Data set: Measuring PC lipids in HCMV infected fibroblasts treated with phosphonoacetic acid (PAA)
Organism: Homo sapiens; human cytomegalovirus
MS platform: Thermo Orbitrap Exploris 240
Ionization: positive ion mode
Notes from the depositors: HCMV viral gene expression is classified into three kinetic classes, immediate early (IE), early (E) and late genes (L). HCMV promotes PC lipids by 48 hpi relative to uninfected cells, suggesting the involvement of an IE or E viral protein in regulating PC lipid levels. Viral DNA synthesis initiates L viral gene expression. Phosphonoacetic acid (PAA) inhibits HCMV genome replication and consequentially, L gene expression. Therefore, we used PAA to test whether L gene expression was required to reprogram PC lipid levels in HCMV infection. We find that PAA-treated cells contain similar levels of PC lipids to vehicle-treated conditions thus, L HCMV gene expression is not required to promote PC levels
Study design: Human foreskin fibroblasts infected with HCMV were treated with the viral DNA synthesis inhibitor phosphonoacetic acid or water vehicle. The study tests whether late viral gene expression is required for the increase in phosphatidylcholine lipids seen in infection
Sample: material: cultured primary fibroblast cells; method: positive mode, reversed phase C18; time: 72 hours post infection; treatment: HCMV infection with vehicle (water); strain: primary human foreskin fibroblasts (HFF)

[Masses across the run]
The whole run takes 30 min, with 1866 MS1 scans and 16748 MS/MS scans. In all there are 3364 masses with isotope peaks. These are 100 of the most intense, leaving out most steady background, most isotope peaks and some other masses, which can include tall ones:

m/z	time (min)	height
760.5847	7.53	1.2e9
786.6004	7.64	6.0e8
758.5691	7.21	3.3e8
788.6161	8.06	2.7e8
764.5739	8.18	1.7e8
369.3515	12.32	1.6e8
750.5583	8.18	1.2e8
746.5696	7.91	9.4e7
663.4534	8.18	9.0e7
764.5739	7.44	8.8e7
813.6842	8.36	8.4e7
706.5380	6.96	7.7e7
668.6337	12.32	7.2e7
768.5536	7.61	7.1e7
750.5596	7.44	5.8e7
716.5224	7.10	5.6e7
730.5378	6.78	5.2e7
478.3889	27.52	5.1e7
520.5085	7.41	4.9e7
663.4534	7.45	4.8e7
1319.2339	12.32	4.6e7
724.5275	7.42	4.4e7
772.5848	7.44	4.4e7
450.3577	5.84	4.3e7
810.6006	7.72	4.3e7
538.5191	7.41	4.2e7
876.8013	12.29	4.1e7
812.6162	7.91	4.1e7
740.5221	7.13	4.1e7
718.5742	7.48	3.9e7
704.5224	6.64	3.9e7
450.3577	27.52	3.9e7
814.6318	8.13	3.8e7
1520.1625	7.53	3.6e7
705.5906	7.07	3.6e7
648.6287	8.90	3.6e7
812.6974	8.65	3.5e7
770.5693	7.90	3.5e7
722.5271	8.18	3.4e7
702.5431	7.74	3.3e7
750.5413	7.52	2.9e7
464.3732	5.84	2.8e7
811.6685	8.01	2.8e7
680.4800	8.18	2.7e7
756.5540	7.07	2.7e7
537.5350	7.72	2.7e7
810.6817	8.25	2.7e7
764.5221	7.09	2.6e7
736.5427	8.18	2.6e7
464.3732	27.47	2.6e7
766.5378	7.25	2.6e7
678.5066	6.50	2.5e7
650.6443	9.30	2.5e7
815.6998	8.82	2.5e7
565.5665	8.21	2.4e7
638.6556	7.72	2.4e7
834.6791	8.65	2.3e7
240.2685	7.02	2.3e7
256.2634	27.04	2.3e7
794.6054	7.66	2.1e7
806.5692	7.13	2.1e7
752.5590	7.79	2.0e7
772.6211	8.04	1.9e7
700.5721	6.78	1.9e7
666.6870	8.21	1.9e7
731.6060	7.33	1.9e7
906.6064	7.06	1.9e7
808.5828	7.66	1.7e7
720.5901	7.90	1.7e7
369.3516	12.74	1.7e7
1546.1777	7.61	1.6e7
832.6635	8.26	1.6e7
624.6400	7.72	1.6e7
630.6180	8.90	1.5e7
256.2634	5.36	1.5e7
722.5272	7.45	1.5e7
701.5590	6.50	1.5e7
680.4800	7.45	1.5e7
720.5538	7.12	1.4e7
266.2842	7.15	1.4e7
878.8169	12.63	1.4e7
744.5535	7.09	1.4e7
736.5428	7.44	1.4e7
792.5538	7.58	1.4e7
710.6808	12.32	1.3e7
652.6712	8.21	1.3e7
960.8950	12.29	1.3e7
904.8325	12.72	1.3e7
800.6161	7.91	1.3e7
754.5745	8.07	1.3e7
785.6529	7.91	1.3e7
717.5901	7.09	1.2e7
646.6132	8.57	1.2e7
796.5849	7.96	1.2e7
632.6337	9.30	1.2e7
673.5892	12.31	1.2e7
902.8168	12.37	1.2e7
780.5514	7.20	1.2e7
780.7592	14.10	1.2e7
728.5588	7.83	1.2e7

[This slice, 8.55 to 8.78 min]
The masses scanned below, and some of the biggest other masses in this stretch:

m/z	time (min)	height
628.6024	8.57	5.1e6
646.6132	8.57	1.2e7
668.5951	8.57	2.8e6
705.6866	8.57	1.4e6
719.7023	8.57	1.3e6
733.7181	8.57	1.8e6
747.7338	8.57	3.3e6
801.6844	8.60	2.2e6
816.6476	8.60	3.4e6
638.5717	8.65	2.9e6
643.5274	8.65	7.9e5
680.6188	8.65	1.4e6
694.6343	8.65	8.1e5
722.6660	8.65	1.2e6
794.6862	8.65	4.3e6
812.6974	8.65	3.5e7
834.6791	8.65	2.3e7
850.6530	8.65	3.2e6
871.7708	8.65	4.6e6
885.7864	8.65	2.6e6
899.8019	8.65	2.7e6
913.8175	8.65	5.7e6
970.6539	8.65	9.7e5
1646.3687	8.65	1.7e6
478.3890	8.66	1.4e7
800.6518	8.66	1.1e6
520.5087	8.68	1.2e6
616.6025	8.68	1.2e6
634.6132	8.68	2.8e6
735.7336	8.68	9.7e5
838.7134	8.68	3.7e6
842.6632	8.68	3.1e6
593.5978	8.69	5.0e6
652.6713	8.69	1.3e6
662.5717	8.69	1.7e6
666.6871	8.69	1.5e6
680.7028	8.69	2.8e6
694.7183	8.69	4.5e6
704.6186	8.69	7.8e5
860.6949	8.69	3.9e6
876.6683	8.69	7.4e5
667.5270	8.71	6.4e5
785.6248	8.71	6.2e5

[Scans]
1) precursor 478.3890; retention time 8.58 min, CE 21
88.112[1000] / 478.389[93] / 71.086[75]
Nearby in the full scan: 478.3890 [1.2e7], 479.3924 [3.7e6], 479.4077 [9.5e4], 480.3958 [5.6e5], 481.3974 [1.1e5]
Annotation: Tentative composition C29H52NO4+. Estimated probability 0.78.
Fragment ions:
478.389 = precursor
88.112 = C5H14N+
71.086 = C5H11+

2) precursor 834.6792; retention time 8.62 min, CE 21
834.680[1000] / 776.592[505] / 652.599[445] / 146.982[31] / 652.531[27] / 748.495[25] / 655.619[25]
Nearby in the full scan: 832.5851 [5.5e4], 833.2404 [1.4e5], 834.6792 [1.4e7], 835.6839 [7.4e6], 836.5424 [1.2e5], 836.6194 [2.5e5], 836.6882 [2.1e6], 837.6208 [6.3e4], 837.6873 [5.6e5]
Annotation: Ion formula C48H93NNaO8+; adduct and structure open. Another ion of the same compound would help confirm this.

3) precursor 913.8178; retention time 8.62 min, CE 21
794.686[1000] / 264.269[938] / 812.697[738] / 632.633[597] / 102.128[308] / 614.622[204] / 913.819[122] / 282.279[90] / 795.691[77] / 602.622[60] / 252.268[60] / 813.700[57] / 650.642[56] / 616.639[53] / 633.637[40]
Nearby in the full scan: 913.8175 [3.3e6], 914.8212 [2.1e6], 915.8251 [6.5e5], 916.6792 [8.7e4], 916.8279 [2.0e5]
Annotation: Tentative composition C54H109N2O8+. Estimated probability 0.81.
Fragment ions:
913.819 = precursor
812.697 = C48H94NO8+
632.633 = C42H82NO2+
616.639 = C42H82NO+
602.622 = C41H80NO+
282.279 = C18H36NO+
264.269 = C18H34N+
252.268 = C17H34N+
102.128 = C6H16N+

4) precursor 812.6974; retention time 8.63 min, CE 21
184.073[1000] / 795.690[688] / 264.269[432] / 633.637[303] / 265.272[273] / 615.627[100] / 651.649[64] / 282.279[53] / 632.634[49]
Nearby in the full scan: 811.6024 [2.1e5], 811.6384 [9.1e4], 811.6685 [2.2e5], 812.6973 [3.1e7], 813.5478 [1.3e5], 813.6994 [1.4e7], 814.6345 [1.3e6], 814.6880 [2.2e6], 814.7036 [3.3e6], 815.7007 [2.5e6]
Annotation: Appears at about the same time as scan 2, and the two masses fit one molecule, C48H93NO8, as [M+Na]+ there and [M+H]+ here. Fragments are those of a hexosylceramide. Mass fits HexCer 18:1;O2/24:0, C48H93NO8, as [M+H]+.
Fragment ions:
632.634 = C42H82NO2+
282.279 = C18H36NO+
264.269 = C18H34N+

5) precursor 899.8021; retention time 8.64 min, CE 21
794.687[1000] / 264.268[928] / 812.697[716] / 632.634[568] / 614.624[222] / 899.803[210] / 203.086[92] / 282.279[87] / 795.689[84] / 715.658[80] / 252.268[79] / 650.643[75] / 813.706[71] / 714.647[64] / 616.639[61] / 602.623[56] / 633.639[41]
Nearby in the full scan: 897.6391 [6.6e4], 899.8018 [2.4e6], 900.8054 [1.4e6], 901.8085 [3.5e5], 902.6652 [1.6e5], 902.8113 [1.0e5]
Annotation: Tentative composition C53H107N2O8+. Estimated probability 0.60.
Fragment ions:
899.803 = precursor
812.697 = C48H94NO8+ loss of C5H13N
715.658 = C42H87N2O6+
650.643 = C42H84NO3+
632.634 = C42H82NO2+
616.639 = C42H82NO+
602.623 = C41H80NO+
282.279 = C18H36NO+
264.268 = C18H34N+
252.268 = C17H34N+
203.086 = C16H11+

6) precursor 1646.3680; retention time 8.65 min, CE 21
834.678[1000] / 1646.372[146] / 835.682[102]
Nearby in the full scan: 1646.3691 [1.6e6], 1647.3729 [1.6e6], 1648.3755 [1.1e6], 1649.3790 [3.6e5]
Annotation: Comes out with scan 4, and the two masses fit one molecule, C48H93NO8, as [M+H]+ there and [2M+Na]+ here. So this ion is probably C96H186N2NaO16+.

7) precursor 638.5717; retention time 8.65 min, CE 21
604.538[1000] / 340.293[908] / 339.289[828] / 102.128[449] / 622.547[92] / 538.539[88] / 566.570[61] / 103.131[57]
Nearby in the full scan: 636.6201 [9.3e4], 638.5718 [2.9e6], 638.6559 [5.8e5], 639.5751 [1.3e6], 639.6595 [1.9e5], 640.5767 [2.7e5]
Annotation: Ion formula C39H76NO5+; adduct and structure open.

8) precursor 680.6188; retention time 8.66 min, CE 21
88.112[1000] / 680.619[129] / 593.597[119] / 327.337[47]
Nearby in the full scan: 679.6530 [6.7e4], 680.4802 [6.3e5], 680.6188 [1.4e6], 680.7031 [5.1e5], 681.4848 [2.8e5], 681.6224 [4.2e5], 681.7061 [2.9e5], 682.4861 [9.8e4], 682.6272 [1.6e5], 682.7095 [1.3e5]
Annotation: Tentative composition C42H82NO5+. This spectrum alone may not be enough to confirm it. Estimated probability 0.76.

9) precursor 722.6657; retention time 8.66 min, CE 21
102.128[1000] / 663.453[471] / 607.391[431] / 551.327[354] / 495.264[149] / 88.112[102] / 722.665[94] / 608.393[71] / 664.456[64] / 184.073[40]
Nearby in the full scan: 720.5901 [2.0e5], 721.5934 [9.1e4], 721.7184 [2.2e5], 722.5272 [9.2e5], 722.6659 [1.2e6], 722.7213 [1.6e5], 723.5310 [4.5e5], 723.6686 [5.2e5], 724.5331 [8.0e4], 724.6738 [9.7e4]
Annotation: Not annotated.

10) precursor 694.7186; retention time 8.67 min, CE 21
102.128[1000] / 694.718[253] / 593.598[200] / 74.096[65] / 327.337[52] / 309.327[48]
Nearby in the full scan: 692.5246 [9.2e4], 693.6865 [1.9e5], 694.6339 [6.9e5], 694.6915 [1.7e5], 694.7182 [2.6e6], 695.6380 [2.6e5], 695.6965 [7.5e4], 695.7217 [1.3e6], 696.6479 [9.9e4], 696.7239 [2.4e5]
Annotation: Tentative formulas, best first: C44H92N3O2+, score 0.79. Assuming C44H92N3O2+: fragment formulas: 593.598 C38H77N2O2+, 327.337 C20H43N2O+, 309.327 C20H41N2+, 102.128 C6H16N+, 74.096 C4H12N+.

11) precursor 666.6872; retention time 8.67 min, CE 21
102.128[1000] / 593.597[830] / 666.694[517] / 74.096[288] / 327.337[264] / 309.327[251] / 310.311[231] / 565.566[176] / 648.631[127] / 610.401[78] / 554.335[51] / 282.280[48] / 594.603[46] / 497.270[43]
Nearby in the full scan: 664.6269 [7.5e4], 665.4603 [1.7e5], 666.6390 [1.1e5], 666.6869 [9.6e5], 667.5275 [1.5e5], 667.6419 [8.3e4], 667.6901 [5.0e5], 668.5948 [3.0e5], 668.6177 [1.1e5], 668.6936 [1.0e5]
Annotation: Tentative formulas, best first: C42H88N3O2+, score 0.47.

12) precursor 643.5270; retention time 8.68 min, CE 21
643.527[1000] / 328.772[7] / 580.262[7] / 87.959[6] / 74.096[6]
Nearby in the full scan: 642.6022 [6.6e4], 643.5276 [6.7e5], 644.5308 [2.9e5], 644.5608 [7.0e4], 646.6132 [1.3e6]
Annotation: Ion formula C39H72NaO5+; adduct and structure open. Another ion of the same compound would help confirm this.

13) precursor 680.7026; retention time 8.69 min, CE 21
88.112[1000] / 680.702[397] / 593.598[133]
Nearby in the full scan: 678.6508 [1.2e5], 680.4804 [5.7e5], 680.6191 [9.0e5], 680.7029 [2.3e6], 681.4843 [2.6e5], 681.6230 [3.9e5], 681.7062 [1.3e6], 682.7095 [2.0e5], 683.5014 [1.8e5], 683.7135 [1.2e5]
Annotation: Tentative formulas, best first: C43H90N3O2+, score 0.74. Assuming C43H90N3O2+: assigned product ions: 593.598 C38H77N2O2+, 88.112 C5H14N+.

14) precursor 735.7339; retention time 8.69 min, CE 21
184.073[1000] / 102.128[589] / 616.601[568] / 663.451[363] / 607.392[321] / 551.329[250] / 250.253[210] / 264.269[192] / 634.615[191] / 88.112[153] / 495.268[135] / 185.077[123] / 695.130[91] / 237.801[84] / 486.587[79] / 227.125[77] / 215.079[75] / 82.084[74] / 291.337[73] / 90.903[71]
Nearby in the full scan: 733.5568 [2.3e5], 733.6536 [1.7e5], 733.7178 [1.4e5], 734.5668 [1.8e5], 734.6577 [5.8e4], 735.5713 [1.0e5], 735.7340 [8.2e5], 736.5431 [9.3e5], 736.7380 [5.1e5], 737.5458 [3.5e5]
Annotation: No annotation.

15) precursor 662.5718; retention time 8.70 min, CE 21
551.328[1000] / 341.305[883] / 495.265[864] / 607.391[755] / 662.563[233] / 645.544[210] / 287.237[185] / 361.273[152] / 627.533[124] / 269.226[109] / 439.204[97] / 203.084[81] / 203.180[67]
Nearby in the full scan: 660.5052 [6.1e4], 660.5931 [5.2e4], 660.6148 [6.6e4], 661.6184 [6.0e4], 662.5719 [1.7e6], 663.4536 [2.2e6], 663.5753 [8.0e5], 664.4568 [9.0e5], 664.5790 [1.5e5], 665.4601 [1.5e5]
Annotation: diacylglycerol; DG 18:0_20:4; C41H72O5; [M+NH4]+. Double-bond positions are not determined.
Fragment ions:
645.544 = C41H73O5+ loss of NH3
627.533 = C41H71O4+ loss of H2O + NH3
361.273 = C23H37O3+
341.305 = C21H41O3+
287.237 = C20H31O+
269.226 = C20H29+
203.180 = C15H23+

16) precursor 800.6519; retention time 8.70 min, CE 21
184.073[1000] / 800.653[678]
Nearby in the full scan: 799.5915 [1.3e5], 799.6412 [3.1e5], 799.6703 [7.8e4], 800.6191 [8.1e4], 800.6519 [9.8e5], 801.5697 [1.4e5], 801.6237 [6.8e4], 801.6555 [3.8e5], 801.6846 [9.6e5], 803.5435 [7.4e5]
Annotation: Likely the lipid PC O-38:2 (C46H90NO7P, [M+H]+). Estimated probability 0.86.
Fragment ions:
800.653 = precursor
184.073 = C5H15NO4P+

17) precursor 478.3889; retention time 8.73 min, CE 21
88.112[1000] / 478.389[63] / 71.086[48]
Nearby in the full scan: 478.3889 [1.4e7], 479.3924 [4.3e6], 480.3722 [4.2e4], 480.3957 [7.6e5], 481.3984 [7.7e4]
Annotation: Tentative composition C29H52NO4+. A better scan would help confirm this. Estimated probability 0.89.
Fragment ions:
478.389 = precursor
88.112 = C5H14N+
71.086 = C5H11+

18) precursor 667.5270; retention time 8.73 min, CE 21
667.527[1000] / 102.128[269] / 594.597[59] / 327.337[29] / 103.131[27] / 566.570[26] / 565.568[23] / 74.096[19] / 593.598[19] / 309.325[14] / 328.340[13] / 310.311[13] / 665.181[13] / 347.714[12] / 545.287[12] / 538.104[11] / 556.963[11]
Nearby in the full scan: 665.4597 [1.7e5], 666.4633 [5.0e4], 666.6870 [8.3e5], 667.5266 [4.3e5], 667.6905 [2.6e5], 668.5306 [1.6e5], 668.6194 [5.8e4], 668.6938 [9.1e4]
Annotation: Appears at about the same time as scan 15, and together they fit one molecule, C41H72O5, as [M+NH4]+ there and [M+Na]+ here. So this ion is probably C41H72NaO5+.

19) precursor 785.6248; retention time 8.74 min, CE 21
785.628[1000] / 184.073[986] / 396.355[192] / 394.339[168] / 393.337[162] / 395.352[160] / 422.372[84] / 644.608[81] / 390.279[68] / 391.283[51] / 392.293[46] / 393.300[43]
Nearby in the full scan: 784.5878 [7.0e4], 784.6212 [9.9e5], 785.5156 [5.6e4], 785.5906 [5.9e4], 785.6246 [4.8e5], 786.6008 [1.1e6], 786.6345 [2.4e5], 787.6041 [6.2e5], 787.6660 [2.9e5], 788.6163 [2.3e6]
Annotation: Ion formula C45H87NO7P+; adduct and structure open. Estimated probability 0.98. Likely class: Glycerophospholipids. What was isolated is the M+1 isotope of that ion.

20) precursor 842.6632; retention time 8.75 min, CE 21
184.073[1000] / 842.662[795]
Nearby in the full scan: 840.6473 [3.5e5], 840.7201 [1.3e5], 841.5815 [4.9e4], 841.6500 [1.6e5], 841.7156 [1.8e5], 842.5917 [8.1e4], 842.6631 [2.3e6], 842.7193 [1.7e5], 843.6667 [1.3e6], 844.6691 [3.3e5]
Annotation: Likely formula C48H92NO8P ([M+H]+, ion C48H93NO8P+). Estimated probability 0.89. Likely class: Glycerophospholipids.
Fragment ions:
842.662 = precursor
184.073 = C5H15NO4P+

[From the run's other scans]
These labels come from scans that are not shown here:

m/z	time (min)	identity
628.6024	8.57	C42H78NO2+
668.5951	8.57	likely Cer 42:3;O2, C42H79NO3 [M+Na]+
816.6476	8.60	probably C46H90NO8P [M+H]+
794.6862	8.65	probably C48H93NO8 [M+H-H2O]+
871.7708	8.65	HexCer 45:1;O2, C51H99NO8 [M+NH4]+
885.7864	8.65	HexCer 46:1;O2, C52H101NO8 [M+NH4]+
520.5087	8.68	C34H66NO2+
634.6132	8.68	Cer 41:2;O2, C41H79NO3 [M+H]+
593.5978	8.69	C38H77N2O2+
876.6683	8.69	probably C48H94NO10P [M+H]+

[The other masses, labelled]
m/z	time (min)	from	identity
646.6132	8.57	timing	probably [M+H]+ of the molecule that gives 668.5951 (likely Cer 42:3;O2)
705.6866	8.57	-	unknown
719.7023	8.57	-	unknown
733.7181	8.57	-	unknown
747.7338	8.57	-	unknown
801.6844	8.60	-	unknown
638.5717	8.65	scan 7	probably C39H76NO5+
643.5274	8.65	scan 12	probably C39H72NaO5+
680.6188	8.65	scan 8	tentatively C42H82NO5+
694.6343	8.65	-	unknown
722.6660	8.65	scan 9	unknown
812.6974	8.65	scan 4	HexCer 18:1;O2/24:0, C48H93NO8 [M+H]+
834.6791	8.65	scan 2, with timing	probably [M+Na]+ of the molecule that gives 812.6974 (HexCer 18:1;O2/24:0)
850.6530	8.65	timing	probably [M+K]+ of the molecule that gives 812.6974 (HexCer 18:1;O2/24:0)
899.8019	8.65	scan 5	tentatively C53H107N2O8+
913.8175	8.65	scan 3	tentatively C54H109N2O8+
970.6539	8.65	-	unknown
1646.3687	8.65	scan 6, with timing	probably [2M+Na]+ of the molecule that gives 812.6974 (HexCer 18:1;O2/24:0)
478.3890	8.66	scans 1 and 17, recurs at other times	tentatively C29H52NO4+ (perhaps background, or a peak's tail)
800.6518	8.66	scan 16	likely PC O-38:2, C46H90NO7P [M+H]+
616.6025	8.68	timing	probably [M+H-H2O]+ of the molecule that gives 634.6132 (Cer 41:2;O2)
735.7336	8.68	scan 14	unknown
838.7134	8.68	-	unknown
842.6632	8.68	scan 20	probably C48H92NO8P [M+H]+
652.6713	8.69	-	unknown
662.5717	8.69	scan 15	DG 18:0_20:4, C41H72O5 [M+NH4]+
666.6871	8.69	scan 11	unknown
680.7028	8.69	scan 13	unknown
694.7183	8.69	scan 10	unknown
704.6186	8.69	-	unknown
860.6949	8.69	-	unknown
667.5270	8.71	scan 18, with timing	probably [M+Na]+ of the molecule that gives 662.5717 (DG 18:0_20:4)
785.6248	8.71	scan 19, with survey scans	probably an isotope peak of 784.6213

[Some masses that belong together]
- At 8.57 min, 2 masses probably come from one molecule, likely Cer 42:3;O2 (C42H79NO3): 668.5951 [M+Na]+ and 646.6132 [M+H]+.
- At 8.65 min, 4 masses probably come from one molecule, HexCer 18:1;O2/24:0 (C48H93NO8): 812.6974 [M+H]+, 834.6791 [M+Na]+, 850.6530 [M+K]+ and 1646.3687 [2M+Na]+.
- At 8.68 min, 2 masses probably come from one molecule, Cer 41:2;O2 (C41H79NO3): 634.6132 [M+H]+ and 616.6025 [M+H-H2O]+.
- At 8.69 min, 2 masses probably come from one molecule, DG 18:0_20:4 (C41H72O5): 662.5717 [M+NH4]+ and 667.5270 [M+Na]+.